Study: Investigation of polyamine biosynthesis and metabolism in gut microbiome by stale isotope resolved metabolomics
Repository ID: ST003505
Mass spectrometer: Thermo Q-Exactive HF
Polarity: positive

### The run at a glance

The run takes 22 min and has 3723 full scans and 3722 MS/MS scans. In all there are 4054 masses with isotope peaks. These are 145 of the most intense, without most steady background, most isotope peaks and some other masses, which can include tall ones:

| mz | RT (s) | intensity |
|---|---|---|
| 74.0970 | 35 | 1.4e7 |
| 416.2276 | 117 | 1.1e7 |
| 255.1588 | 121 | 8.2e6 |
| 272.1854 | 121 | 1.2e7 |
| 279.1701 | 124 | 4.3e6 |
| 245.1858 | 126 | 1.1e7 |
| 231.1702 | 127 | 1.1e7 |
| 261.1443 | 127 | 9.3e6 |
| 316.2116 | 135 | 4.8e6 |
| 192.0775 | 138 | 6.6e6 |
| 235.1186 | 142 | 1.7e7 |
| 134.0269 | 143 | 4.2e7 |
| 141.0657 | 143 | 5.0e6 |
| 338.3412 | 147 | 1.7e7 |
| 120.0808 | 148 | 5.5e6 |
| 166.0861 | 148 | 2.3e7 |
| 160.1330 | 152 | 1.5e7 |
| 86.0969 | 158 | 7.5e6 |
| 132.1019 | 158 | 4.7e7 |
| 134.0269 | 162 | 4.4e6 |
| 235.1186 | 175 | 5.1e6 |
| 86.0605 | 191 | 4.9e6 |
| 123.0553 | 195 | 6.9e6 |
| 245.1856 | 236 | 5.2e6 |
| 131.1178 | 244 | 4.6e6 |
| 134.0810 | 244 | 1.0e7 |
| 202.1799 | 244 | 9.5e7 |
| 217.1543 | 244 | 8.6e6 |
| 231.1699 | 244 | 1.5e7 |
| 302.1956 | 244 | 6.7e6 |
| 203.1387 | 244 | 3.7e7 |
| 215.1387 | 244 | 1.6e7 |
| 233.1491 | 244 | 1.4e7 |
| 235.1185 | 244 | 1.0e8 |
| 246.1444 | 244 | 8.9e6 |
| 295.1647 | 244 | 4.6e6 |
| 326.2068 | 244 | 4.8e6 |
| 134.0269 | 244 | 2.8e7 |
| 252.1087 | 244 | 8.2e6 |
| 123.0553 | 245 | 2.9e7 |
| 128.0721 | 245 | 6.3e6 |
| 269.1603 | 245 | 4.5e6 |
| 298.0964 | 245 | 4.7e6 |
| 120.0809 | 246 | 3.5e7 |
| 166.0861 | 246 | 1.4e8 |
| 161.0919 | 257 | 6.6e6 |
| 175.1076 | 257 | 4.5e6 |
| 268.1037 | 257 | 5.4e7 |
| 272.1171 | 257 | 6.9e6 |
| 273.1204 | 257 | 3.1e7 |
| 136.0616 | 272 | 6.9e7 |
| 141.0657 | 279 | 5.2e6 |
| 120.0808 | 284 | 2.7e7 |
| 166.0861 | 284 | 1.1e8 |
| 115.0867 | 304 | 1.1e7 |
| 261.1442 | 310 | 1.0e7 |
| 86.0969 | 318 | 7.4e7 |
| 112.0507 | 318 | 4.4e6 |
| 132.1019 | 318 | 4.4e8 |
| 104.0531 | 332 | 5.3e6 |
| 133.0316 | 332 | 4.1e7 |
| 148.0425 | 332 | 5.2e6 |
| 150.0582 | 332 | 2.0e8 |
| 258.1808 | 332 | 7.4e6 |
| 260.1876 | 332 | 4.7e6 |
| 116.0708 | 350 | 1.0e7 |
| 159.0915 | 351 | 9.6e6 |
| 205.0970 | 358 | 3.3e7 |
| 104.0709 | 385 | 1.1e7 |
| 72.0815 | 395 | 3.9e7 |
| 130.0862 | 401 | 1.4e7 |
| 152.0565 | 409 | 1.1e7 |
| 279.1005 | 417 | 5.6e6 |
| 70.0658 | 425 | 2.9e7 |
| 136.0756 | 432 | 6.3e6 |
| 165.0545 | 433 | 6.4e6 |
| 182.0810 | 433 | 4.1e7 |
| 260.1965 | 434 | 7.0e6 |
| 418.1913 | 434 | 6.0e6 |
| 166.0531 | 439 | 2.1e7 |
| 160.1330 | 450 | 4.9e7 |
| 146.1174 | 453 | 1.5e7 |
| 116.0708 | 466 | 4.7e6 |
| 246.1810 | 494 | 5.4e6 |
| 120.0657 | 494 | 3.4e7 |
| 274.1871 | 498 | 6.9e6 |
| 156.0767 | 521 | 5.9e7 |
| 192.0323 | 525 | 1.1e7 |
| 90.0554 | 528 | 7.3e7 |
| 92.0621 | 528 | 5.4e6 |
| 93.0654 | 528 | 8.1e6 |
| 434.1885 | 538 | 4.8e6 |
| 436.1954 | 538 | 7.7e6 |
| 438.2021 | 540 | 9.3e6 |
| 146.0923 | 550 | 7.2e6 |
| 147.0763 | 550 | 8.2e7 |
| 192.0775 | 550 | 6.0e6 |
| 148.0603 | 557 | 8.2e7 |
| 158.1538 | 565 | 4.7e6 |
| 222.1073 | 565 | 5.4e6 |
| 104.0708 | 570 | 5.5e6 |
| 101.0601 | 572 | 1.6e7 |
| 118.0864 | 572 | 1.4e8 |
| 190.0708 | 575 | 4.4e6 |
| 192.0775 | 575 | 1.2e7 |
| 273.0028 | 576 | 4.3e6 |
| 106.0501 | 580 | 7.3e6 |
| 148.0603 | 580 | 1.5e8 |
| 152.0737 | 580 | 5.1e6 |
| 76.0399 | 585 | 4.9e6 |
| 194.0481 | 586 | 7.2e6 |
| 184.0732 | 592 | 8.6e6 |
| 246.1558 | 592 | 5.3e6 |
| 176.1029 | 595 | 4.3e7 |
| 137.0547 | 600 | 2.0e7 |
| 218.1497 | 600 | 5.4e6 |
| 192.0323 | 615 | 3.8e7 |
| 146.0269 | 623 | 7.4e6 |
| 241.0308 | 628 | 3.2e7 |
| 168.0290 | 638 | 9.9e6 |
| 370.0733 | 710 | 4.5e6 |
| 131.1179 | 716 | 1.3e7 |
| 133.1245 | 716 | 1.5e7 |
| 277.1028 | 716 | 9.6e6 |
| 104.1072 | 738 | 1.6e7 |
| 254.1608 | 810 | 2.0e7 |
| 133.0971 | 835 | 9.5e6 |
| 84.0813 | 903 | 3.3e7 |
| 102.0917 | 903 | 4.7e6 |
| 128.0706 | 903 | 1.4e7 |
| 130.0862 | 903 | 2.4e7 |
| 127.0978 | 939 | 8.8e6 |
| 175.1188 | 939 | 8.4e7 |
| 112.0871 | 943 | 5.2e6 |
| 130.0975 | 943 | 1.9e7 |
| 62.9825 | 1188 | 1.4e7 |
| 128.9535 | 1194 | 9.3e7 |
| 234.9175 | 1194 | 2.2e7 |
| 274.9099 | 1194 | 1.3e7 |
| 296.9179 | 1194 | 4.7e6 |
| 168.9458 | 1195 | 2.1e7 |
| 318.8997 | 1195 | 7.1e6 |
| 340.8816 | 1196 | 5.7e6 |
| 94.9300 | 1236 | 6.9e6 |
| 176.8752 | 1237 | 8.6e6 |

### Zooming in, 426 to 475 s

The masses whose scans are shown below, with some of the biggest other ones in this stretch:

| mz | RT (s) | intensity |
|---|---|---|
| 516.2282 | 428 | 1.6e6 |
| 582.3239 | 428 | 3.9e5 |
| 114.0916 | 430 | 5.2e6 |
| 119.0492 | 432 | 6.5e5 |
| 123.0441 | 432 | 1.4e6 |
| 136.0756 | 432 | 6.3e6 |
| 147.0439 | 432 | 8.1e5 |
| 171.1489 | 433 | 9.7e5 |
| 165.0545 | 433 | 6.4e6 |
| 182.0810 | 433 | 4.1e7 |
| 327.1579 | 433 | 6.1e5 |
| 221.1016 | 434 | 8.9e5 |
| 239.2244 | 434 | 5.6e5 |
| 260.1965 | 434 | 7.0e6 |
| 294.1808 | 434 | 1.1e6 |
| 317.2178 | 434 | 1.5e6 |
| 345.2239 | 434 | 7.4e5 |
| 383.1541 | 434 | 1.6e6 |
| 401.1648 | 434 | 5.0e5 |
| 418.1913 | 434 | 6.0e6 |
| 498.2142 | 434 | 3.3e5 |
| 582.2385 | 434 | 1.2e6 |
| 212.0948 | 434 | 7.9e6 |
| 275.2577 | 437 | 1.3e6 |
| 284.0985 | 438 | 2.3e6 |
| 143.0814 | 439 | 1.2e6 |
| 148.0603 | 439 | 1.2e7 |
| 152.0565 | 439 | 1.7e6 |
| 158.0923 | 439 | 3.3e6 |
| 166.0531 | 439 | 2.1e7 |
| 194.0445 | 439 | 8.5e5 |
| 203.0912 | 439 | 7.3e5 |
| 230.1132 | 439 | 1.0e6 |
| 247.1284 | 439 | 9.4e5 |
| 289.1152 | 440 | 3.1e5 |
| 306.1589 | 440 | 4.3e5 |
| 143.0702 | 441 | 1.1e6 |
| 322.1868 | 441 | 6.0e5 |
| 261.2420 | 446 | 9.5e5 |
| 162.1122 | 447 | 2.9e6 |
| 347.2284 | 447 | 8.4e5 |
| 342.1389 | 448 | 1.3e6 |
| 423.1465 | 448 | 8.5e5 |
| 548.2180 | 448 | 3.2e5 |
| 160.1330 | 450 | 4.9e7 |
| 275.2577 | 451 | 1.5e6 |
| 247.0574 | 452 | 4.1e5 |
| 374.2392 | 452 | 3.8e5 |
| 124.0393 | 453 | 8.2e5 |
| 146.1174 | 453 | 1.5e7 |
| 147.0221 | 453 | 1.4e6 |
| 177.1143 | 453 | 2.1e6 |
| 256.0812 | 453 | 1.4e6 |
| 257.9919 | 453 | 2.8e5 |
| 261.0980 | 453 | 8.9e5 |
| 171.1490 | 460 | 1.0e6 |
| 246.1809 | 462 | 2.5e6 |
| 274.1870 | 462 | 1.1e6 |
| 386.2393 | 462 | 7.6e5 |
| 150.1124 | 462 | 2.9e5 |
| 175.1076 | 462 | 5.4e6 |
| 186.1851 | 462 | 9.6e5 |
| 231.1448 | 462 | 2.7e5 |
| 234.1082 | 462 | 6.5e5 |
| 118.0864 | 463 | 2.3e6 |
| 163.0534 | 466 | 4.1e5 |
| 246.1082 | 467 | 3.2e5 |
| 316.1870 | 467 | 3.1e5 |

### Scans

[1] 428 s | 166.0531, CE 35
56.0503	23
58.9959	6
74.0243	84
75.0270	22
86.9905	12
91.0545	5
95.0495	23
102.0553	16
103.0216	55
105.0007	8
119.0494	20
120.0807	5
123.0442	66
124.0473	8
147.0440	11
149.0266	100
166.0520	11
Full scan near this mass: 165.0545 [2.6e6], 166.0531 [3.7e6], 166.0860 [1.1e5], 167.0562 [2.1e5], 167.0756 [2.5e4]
C5H12NO3S+; most likely C5H11NO3S as [M+H]+. No structure assigned. Confidence 0.91.
Fragment ions:
166.0520 C5H12NO3S+ (precursor)
149.0266 C5H9O3S+ (NH3 lost)
105.0007 C3H5O2S+ (C2H7NO lost)
103.0216 C4H7OS+ (CH5NO2 lost)
102.0553 C4H8NO2+ (CH4OS lost)
86.9905 C3H3OS+
74.0243 C2H4NO2+ (C3H8OS lost)
58.9959 C2H3S+
56.0503 C3H6N+
Chance of each structure for C5H11NO3S [M+H]+:
0.45 Hydroxyethylcysteine, NC(CSCCO)C(=O)O
0.55 something else

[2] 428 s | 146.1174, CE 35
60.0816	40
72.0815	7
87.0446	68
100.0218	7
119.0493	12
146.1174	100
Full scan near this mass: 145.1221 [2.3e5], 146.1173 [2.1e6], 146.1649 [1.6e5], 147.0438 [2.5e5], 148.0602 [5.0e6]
Composition C7H16NO2+; not identified further. Confidence 1.00.
Fragment ions:
146.1174 C7H16NO2+ (precursor)
87.0446 C4H7O2+ (C3H9N lost)
72.0815 C4H10N+ (C3H6O2 lost)
60.0816 C3H10N+ (C4H6O2 lost)

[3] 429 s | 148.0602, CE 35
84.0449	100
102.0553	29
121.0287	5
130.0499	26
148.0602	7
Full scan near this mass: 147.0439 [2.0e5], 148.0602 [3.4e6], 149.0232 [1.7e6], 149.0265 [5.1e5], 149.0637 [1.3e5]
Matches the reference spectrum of glutamic acid. Formula C5H9NO4, ion [M+H]+, structure NC(CCC(=O)O)C(=O)O.
Fragment ions:
148.0602 C5H10NO4+ (precursor)
130.0499 C5H8NO3+ (H2O lost)
102.0553 C4H8NO2+ (CH2O2 lost)
84.0449 C4H6NO+ (CH2O2 + H2O lost)

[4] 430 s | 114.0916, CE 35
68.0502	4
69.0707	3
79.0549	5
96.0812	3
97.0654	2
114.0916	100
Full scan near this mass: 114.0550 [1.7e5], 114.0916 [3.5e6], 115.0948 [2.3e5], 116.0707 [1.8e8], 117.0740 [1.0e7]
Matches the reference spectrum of Caprolactam. Formula C6H11NO, ion [M+H]+, structure C1CCCNC(=O)C1. Could also be Cyclohexanone oxime (ON=C1CCCCC1).
Fragment ions:
114.0916 C6H12NO+ (precursor)
97.0654 C6H9O+ (NH3 lost)
96.0812 C6H10N+ (H2O lost)
79.0549 C6H7+ (H2O + NH3 lost)
69.0707 C5H9+ (CH3NO lost)
68.0502 C4H6N+ (C2H6O lost)

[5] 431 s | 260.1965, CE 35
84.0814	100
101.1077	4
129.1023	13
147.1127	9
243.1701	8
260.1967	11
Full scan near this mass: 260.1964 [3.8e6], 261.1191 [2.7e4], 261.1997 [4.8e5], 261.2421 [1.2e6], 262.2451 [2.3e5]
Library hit: H-Lys-Leu-OH; C12H25N3O3; [M+H]+; CC(C)CC(NC(=O)C(N)CCCCN)C(=O)O. A positional isomer or stereoisomer could give the same spectrum.
Fragment ions:
260.1967 C12H26N3O3+ (precursor)
243.1701 C12H23N2O3+ (NH3 lost)
147.1127 C6H15N2O2+
129.1023 C6H13N2O+
101.1077 C5H13N2+
84.0814 C5H10N+

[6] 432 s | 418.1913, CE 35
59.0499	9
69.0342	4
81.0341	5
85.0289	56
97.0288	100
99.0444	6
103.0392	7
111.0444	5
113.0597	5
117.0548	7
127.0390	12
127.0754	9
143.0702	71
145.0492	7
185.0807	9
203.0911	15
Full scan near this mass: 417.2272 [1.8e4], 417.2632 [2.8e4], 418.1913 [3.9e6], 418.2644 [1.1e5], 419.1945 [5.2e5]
C15H32NO12+; most likely C15H28O12 as [M+NH4]+. No structure assigned. Confidence 0.94.
Fragment ions:
203.0911 C9H15O5+
185.0807 C9H13O4+
145.0492 C6H9O4+
143.0702 C7H11O3+
127.0754 C7H11O2+
127.0390 C6H7O3+
117.0548 C5H9O3+
113.0597 C6H9O2+
111.0444 C6H7O2+
103.0392 C4H7O3+
99.0444 C5H7O2+
97.0288 C5H5O2+
85.0289 C4H5O2+
81.0341 C5H5O+
69.0342 C4H5O+
59.0499 C3H7O+
Chance of each structure for C15H28O12 [M+NH4]+:
0.05 CC(O)COC1C(O)C(CO)OC(OC2C(CO)OC(O)C(O)C2O)C1O
0.05 CC(O)COCC1OC(OC2(CO)OC(CO)C(O)C2O)C(O)C(O)C1O
0.04 CC(O)COC1C(OC2C(CO)OC(O)C(O)C2O)OC(CO)C(O)C1O
0.86 something else

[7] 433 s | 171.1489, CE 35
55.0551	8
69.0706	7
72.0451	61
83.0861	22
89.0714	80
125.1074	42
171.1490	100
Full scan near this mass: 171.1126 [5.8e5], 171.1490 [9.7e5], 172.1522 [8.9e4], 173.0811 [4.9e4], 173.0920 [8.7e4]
C9H19N2O+; most likely C9H18N2O as [M+H]+. No structure assigned. Confidence 0.96.
Fragment ions:
171.1490 C9H19N2O+ (precursor)
125.1074 C7H13N2+ (C2H6O lost)
89.0714 C3H9N2O+ (C6H10 lost)
83.0861 C6H11+ (C3H8N2O lost)
72.0451 C3H6NO+ (C6H13N lost)
69.0706 C5H9+
55.0551 C4H7+
Chance of each structure for C9H18N2O [M+H]+:
0.33 3-Cyclohexyl-1,1-dimethylurea, CN(C)C(=O)NC1CCCCC1
0.67 something else

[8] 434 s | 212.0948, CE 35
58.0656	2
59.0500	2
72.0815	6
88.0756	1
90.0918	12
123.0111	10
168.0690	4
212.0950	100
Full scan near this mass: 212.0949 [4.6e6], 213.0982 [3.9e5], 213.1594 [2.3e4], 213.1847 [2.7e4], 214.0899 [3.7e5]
Composition C7H18NO4S+; not identified further. Confidence 1.00.
Fragment ions:
212.0950 C7H18NO4S+ (precursor)
168.0690 C5H14NO3S+ (C2H4O lost)
123.0111 C3H7O3S+ (C4H11NO lost)
90.0918 C4H12NO+
88.0756 C4H10NO+
72.0815 C4H10N+
59.0500 C3H7O+
58.0656 C3H8N+

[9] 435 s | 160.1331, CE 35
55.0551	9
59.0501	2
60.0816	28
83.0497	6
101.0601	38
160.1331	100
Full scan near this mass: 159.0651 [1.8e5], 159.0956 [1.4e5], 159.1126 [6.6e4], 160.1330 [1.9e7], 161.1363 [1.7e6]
Composition C8H18NO2+; not identified further. Confidence 1.00.
Fragment ions:
160.1331 C8H18NO2+ (precursor)
101.0601 C5H9O2+ (C3H9N lost)
83.0497 C5H7O+
60.0816 C3H10N+
59.0501 C3H7O+
55.0551 C4H7+

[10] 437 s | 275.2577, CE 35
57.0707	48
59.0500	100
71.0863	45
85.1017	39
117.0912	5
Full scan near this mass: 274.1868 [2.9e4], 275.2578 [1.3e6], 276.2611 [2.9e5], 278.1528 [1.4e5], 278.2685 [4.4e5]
C16H35O3+; most likely C16H34O3 as [M+H]+. No structure assigned. Confidence 0.99.
Fragment ions:
117.0912 C6H13O2+
85.1017 C6H13+
71.0863 C5H11+
59.0500 C3H7O+
57.0707 C4H9+
Chance of each structure for C16H34O3 [M+H]+:
0.11 1-(1-decoxypropan-2-yloxy)propan-2-ol, CCCCCCCCCCOCC(C)OCC(C)O
0.08 CC(C)CCCC(C)CCOCC(C)OCC(C)O (in silico)
0.81 something else

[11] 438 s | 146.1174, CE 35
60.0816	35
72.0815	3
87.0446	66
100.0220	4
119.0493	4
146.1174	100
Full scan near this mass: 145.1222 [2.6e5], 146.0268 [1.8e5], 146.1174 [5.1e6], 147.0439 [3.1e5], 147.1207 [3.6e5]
Composition C7H16NO2+; not identified further. Confidence 1.00.
Fragment ions:
146.1174 C7H16NO2+ (precursor)
87.0446 C4H7O2+ (C3H9N lost)
72.0815 C4H10N+ (C3H6O2 lost)
60.0816 C3H10N+ (C4H6O2 lost)

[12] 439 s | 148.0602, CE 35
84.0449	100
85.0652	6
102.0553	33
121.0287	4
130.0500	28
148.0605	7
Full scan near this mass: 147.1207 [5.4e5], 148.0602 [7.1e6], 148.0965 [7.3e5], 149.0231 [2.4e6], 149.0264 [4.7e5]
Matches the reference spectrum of glutamic acid. Formula C5H9NO4, ion [M+H]+, structure NC(CCC(=O)O)C(=O)O. A positional isomer or stereoisomer could give the same spectrum.
Fragment ions:
148.0605 C5H10NO4+ (precursor)
130.0500 C5H8NO3+ (H2O lost)
102.0553 C4H8NO2+ (CH2O2 lost)
84.0449 C4H6NO+ (CH2O2 + H2O lost)

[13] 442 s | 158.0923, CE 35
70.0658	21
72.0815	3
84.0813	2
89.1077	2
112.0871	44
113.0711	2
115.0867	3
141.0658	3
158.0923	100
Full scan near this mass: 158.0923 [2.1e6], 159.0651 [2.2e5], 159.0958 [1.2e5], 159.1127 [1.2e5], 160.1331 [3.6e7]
C6H12N3O2+; most likely C6H11N3O2 as [M+H]+. No structure assigned. Confidence 0.96.
Fragment ions:
158.0923 C6H12N3O2+ (precursor)
141.0658 C6H9N2O2+ (NH3 lost)
115.0867 C5H11N2O+ (HNCO lost)
113.0711 C5H9N2O+ (CH3NO lost)
112.0871 C5H10N3+ (CH2O2 lost)
84.0813 C5H10N+ (CH2N2O2 lost)
72.0815 C4H10N+ (C2H2N2O2 lost)
70.0658 C4H8N+ (C2H4N2O2 lost)
Chance of each structure for C6H11N3O2 [M+H]+:
0.30 2-amino-5-(cyanoamino)pentanoic acid, N#CNCCCC(N)C(=O)O
0.23 NC1=NCCCC(C(=O)O)N1
0.04 2-amino-2-(propyliminomethylimino)acetic acid, CCCN=CN=C(N)C(=O)O
0.43 something else

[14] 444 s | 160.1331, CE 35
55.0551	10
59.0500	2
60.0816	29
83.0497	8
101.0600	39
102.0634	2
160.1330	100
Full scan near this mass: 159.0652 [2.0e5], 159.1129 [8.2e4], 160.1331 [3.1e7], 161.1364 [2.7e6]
Composition C8H18NO2+; not identified further. Confidence 1.00.
Fragment ions:
160.1330 C8H18NO2+ (precursor)
101.0600 C5H9O2+ (C3H9N lost)
83.0497 C5H7O+
60.0816 C3H10N+
59.0500 C3H7O+
55.0551 C4H7+

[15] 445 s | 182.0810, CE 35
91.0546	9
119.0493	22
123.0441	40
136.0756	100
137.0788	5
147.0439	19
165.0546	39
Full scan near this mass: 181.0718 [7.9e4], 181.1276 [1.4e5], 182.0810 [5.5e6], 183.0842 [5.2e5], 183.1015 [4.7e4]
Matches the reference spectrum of Tyrosine. Formula C9H11NO3, ion [M+H]+, structure NC(Cc1ccc(O)cc1)C(=O)O.
Fragment ions:
165.0546 C9H9O3+ (NH3 lost)
147.0439 C9H7O2+ (H2O + NH3 lost)
136.0756 C8H10NO+ (CH2O2 lost)
123.0441 C7H7O2+ (C2H5NO lost)
119.0493 C8H7O+ (CH5NO2 lost)
91.0546 C7H7+ (C2H5NO3 lost)

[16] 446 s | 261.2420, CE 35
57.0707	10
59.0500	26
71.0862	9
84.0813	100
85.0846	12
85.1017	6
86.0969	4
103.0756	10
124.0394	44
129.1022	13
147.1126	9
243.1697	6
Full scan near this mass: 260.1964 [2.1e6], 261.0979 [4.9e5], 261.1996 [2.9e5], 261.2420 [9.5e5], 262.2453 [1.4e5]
Small ions: 103.0756 C5H11O2+, 85.1017 C6H13+, 71.0862 C5H11+. The spectrum may be mixed.

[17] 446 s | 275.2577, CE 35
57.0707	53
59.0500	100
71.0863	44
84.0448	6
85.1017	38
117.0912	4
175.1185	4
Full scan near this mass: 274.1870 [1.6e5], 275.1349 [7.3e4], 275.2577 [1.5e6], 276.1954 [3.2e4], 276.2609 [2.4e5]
C16H35O3+; most likely C16H34O3 as [M+H]+. No structure assigned. Confidence 0.97.
Fragment ions:
117.0912 C6H13O2+
85.1017 C6H13+
71.0863 C5H11+
59.0500 C3H7O+
57.0707 C4H9+
Chance of each structure for C16H34O3 [M+H]+:
0.11 1-(1-decoxypropan-2-yloxy)propan-2-ol, CCCCCCCCCCOCC(C)OCC(C)O
0.08 CC(C)CCCC(C)CCOCC(C)OCC(C)O (in silico)
0.81 something else

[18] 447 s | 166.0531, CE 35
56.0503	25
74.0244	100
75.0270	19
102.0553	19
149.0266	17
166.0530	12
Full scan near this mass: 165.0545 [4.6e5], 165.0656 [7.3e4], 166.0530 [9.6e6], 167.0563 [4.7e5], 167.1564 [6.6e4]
Methionine sulfoxide, C5H11NO3S, [M+H]+, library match (level 2). SMILES C[S+]([O-])CCC(N)C(=O)O.
Fragment ions:
166.0530 C5H12NO3S+ (precursor)
149.0266 C5H9O3S+ (NH3 lost)
102.0553 C4H8NO2+ (piece *CCC(N)C(=O)O)
74.0244 C2H4NO2+ (C3H8OS lost)
56.0503 C3H6N+

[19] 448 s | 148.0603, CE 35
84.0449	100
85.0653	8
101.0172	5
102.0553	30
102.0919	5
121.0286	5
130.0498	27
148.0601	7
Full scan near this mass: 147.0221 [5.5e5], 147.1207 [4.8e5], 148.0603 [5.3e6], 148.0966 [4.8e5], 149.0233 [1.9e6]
C5H9NO4, seen as [M+H]+. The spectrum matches glutamic acid, NC(CCC(=O)O)C(=O)O (MSI level 2). Stereochemistry is not determined.
Fragment ions:
148.0601 C5H10NO4+ (precursor)
130.0498 C5H8NO3+ (H2O lost)
102.0553 C4H8NO2+ (CH2O2 lost)
84.0449 C4H6NO+ (CH2O2 + H2O lost)

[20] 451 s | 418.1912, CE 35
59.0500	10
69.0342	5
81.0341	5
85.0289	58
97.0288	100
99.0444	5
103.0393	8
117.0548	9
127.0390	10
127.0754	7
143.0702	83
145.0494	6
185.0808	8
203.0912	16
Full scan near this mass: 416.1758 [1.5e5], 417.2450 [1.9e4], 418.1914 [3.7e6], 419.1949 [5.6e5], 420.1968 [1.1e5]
C15H32NO12+; most likely C15H28O12 as [M+NH4]+. No structure assigned. Confidence 0.94.
Fragment ions:
203.0912 C9H15O5+
185.0808 C9H13O4+
145.0494 C6H9O4+
143.0702 C7H11O3+
127.0754 C7H11O2+
127.0390 C6H7O3+
117.0548 C5H9O3+
103.0393 C4H7O3+
99.0444 C5H7O2+
97.0288 C5H5O2+
85.0289 C4H5O2+
81.0341 C5H5O+
69.0342 C4H5O+
59.0500 C3H7O+
Chance of each structure for C15H28O12 [M+NH4]+:
0.05 CC(O)COC1C(O)C(CO)OC(OC2C(CO)OC(O)C(O)C2O)C1O
0.05 CC(O)COCC1OC(OC2(CO)OC(CO)C(O)C2O)C(O)C(O)C1O
0.04 CC(O)COC1C(OC2C(CO)OC(O)C(O)C2O)OC(CO)C(O)C1O
0.86 something else

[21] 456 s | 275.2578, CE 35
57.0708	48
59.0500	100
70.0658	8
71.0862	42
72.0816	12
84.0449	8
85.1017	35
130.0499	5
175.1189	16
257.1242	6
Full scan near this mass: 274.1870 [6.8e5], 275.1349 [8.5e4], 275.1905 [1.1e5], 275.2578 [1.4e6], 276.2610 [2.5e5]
C16H35O3+; most likely C16H34O3 as [M+H]+. No structure assigned. Confidence 0.95.
Fragment ions:
85.1017 C6H13+
71.0862 C5H11+
59.0500 C3H7O+
57.0708 C4H9+
Chance of each structure for C16H34O3 [M+H]+:
0.11 1-(1-decoxypropan-2-yloxy)propan-2-ol, CCCCCCCCCCOCC(C)OCC(C)O
0.08 CC(C)CCCC(C)CCOCC(C)OCC(C)O (in silico)
0.81 something else

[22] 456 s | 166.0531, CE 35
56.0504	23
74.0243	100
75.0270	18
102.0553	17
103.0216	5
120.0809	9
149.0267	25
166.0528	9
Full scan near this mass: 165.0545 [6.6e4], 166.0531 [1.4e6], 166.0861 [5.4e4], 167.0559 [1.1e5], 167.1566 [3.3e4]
C5H11NO3S, seen as [M+H]+. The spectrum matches Methionine sulfoxide, O=C(O)C(N)CC[S+](C)[O-] (MSI level 2).
Fragment ions:
166.0528 C5H12NO3S+ (precursor)
149.0267 C5H9O3S+ (NH3 lost)
102.0553 C4H8NO2+ (piece *CCC(N)C(=O)O)
74.0243 C2H4NO2+ (C3H8OS lost)
56.0504 C3H6N+

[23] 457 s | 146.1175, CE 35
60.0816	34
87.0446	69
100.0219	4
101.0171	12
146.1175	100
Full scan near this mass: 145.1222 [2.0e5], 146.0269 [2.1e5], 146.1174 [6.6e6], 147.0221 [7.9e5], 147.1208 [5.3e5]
Composition C7H16NO2+; not identified further. Confidence 1.00.
Fragment ions:
146.1175 C7H16NO2+ (precursor)
87.0446 C4H7O2+ (C3H9N lost)
60.0816 C3H10N+ (C4H6O2 lost)

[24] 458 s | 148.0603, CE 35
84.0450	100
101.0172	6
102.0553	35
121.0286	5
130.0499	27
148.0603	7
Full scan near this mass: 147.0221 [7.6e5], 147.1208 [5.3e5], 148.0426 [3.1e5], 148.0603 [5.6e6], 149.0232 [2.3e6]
Neutral formula C5H9NO4 ([M+H]+); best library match glutamic acid, SMILES NC(CCC(=O)O)C(=O)O.
Fragment ions:
148.0603 C5H10NO4+ (precursor)
130.0499 C5H8NO3+ (H2O lost)
102.0553 C4H8NO2+ (CH2O2 lost)
84.0450 C4H6NO+ (CH2O2 + H2O lost)

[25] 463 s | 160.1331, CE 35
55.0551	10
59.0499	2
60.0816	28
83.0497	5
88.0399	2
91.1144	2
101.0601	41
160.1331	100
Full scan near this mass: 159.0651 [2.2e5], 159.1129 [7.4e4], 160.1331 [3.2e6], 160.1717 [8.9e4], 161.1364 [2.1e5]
Composition C8H18NO2+; not identified further. Confidence 1.00.
Fragment ions:
160.1331 C8H18NO2+ (precursor)
101.0601 C5H9O2+ (C3H9N lost)
88.0399 C3H6NO2+ (C5H12 lost)
83.0497 C5H7O+
60.0816 C3H10N+
59.0499 C3H7O+
55.0551 C4H7+

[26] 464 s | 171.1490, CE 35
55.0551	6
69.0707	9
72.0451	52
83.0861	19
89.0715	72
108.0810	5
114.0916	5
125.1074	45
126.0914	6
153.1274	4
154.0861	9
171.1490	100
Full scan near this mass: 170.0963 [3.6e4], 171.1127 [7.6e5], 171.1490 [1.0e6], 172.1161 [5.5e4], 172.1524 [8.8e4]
C9H19N2O+; most likely C9H18N2O as [M+H]+. No structure assigned. Confidence 0.96.
Fragment ions:
171.1490 C9H19N2O+ (precursor)
126.0914 C7H12NO+ (C2H7N lost)
125.1074 C7H13N2+ (C2H6O lost)
114.0916 C6H12NO+ (C3H7N lost)
108.0810 C7H10N+
89.0715 C3H9N2O+ (C6H10 lost)
83.0861 C6H11+ (C3H8N2O lost)
72.0451 C3H6NO+ (C6H13N lost)
69.0707 C5H9+
55.0551 C4H7+
Chance of each structure for C9H18N2O [M+H]+:
0.33 3-Cyclohexyl-1,1-dimethylurea, CN(C)C(=O)NC1CCCCC1
0.67 something else

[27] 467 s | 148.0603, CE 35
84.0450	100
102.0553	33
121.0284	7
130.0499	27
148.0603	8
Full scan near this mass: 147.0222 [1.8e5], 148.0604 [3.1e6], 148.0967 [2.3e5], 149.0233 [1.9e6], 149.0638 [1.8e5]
C5H9NO4, seen as [M+H]+. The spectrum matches glutamic acid, NC(CCC(=O)O)C(=O)O (MSI level 2).
Fragment ions:
148.0603 C5H10NO4+ (precursor)
130.0499 C5H8NO3+ (H2O lost)
102.0553 C4H8NO2+ (CH2O2 lost)
84.0450 C4H6NO+ (CH2O2 + H2O lost)

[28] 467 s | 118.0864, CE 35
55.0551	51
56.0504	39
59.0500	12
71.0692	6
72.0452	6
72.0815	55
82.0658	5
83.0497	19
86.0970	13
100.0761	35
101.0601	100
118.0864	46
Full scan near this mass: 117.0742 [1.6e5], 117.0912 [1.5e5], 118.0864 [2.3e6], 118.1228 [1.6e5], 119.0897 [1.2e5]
Level 3: C5H11NO2 | [M+H]+ | 5-aminopentanoate or isomer | NCCCCC(=O)O The spectrum does not separate it from 3-Amino-2,2-dimethylpropanoic acid (CC(C)(CN)C(=O)O).
Fragment ions:
118.0864 C5H12NO2+ (precursor)
101.0601 C5H9O2+ (NH3 lost)
100.0761 C5H10NO+ (H2O lost)
83.0497 C5H7O+ (H2O + NH3 lost)
82.0658 C5H8N+ (2 H2O lost)
72.0815 C4H10N+ (CH2O2 lost)
59.0500 C3H7O+ (C2H5NO lost)
56.0504 C3H6N+ (C2H6O2 lost)
55.0551 C4H7+ (CH5NO2 lost)

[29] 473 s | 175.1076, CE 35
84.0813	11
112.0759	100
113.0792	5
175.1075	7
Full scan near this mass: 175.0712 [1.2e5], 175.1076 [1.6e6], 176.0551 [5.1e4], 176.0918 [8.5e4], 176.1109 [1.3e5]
C7H15N2O3+; most likely C7H14N2O3 as [M+H]+. No structure assigned. Confidence 0.98. Likely class: Carboxylic acids and derivatives.
Fragment ions:
175.1075 C7H15N2O3+ (precursor)
112.0759 C6H10NO+ (CH5NO2 lost)
84.0813 C5H10N+ (C2H5NO3 lost)
Chance of each structure for C7H14N2O3 [M+H]+:
0.12 N-epsilon-Formyl-L-lysine, NC(CCCCNC=O)C(=O)O
0.88 something else

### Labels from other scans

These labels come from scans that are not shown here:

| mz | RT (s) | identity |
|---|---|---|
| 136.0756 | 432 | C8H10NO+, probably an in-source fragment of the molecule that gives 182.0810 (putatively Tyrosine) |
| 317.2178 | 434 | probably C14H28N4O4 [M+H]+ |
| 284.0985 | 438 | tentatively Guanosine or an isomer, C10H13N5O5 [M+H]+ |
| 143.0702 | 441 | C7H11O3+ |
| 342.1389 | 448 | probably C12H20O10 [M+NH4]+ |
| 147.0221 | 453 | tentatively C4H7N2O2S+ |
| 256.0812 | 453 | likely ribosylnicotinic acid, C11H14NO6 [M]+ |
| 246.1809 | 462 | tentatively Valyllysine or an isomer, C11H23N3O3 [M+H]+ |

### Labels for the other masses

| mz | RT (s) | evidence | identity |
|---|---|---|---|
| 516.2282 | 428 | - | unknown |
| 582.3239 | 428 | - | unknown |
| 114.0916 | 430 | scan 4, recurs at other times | putatively Caprolactam or an isomer, C6H11NO [M+H]+, usually a lab contaminant (perhaps background, or a peak's tail) |
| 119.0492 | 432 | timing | probably an in-source fragment of the molecule that gives 182.0810 (putatively Tyrosine) |
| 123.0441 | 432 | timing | probably an in-source fragment of the molecule that gives 182.0810 (putatively Tyrosine) |
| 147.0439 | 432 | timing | probably an in-source fragment of the molecule that gives 182.0810 (putatively Tyrosine) |
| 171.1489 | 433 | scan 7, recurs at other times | probably C9H18N2O [M+H]+ (perhaps background, or a peak's tail) |
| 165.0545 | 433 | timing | probably [M+H-NH3]+ of the molecule that gives 182.0810 (putatively Tyrosine) |
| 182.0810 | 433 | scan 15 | putatively Tyrosine, C9H11NO3 [M+H]+ |
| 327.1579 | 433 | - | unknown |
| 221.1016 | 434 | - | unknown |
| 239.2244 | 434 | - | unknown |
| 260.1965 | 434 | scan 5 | putatively H-Lys-Leu-OH or an isomer, C12H25N3O3 [M+H]+ |
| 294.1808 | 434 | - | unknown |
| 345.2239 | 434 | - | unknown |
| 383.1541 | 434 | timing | probably [M+H-H2O]+ of the molecule that gives 418.1913 (C15H28O12) |
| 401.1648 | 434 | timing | probably [M+H]+ of the molecule that gives 418.1913 (C15H28O12) |
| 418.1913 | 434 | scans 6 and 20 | probably C15H28O12 [M+NH4]+ |
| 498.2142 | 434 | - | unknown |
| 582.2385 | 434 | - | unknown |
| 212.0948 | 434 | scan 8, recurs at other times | C7H18NO4S+ (perhaps background, or a peak's tail) |
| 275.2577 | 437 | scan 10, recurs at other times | probably C16H34O3 [M+H]+ (perhaps background, or a peak's tail) |
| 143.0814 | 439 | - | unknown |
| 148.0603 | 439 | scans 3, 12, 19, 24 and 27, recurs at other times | putatively glutamic acid, C5H9NO4 [M+H]+ (perhaps background, or a peak's tail) |
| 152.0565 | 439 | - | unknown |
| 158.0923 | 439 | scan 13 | probably C6H11N3O2 [M+H]+ |
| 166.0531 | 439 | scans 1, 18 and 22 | putatively Methionine sulfoxide, C5H11NO3S [M+H]+ |
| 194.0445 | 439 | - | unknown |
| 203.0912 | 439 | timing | probably an in-source fragment of the molecule that gives 418.1913 (C15H28O12) |
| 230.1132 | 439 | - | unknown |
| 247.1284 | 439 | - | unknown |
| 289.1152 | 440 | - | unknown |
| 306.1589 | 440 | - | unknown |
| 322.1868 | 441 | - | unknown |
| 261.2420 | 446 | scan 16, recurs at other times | unknown (perhaps background, or a peak's tail) |
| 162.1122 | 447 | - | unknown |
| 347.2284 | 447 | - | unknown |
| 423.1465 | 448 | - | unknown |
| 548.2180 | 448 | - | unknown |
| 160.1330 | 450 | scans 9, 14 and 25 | C8H18NO2+ |
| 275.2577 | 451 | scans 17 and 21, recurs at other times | probably C16H34O3 [M+H]+ (perhaps background, or a peak's tail) |
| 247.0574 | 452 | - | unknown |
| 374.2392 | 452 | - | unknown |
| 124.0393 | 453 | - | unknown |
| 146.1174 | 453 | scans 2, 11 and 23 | C7H16NO2+ |
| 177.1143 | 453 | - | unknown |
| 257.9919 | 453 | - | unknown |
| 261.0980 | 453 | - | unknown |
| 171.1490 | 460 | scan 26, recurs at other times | probably C9H18N2O [M+H]+ (perhaps background, or a peak's tail) |
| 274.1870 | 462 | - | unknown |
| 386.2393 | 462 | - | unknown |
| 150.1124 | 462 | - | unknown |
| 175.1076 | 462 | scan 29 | probably C7H14N2O3 [M+H]+ |
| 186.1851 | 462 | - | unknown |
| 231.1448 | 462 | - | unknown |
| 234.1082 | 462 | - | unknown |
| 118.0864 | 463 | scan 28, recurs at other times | tentatively 5-aminopentanoate or an isomer, C5H11NO2 [M+H]+ (perhaps background, or a peak's tail) |
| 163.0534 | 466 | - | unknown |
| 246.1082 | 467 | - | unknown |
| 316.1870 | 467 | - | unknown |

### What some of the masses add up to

- At 433 s, 6 masses probably come from one molecule, putatively Tyrosine (C9H11NO3): 182.0810 [M+H]+, 165.0545 [M+H-NH3]+, 119.0492 fragment, 123.0441 fragment, 136.0756 fragment and 147.0439 fragment.
- At 434 s, 4 masses probably come from one molecule, C15H28O12: 418.1913 [M+NH4]+, 401.1648 [M+H]+, 383.1541 [M+H-H2O]+ and 203.0912 fragment.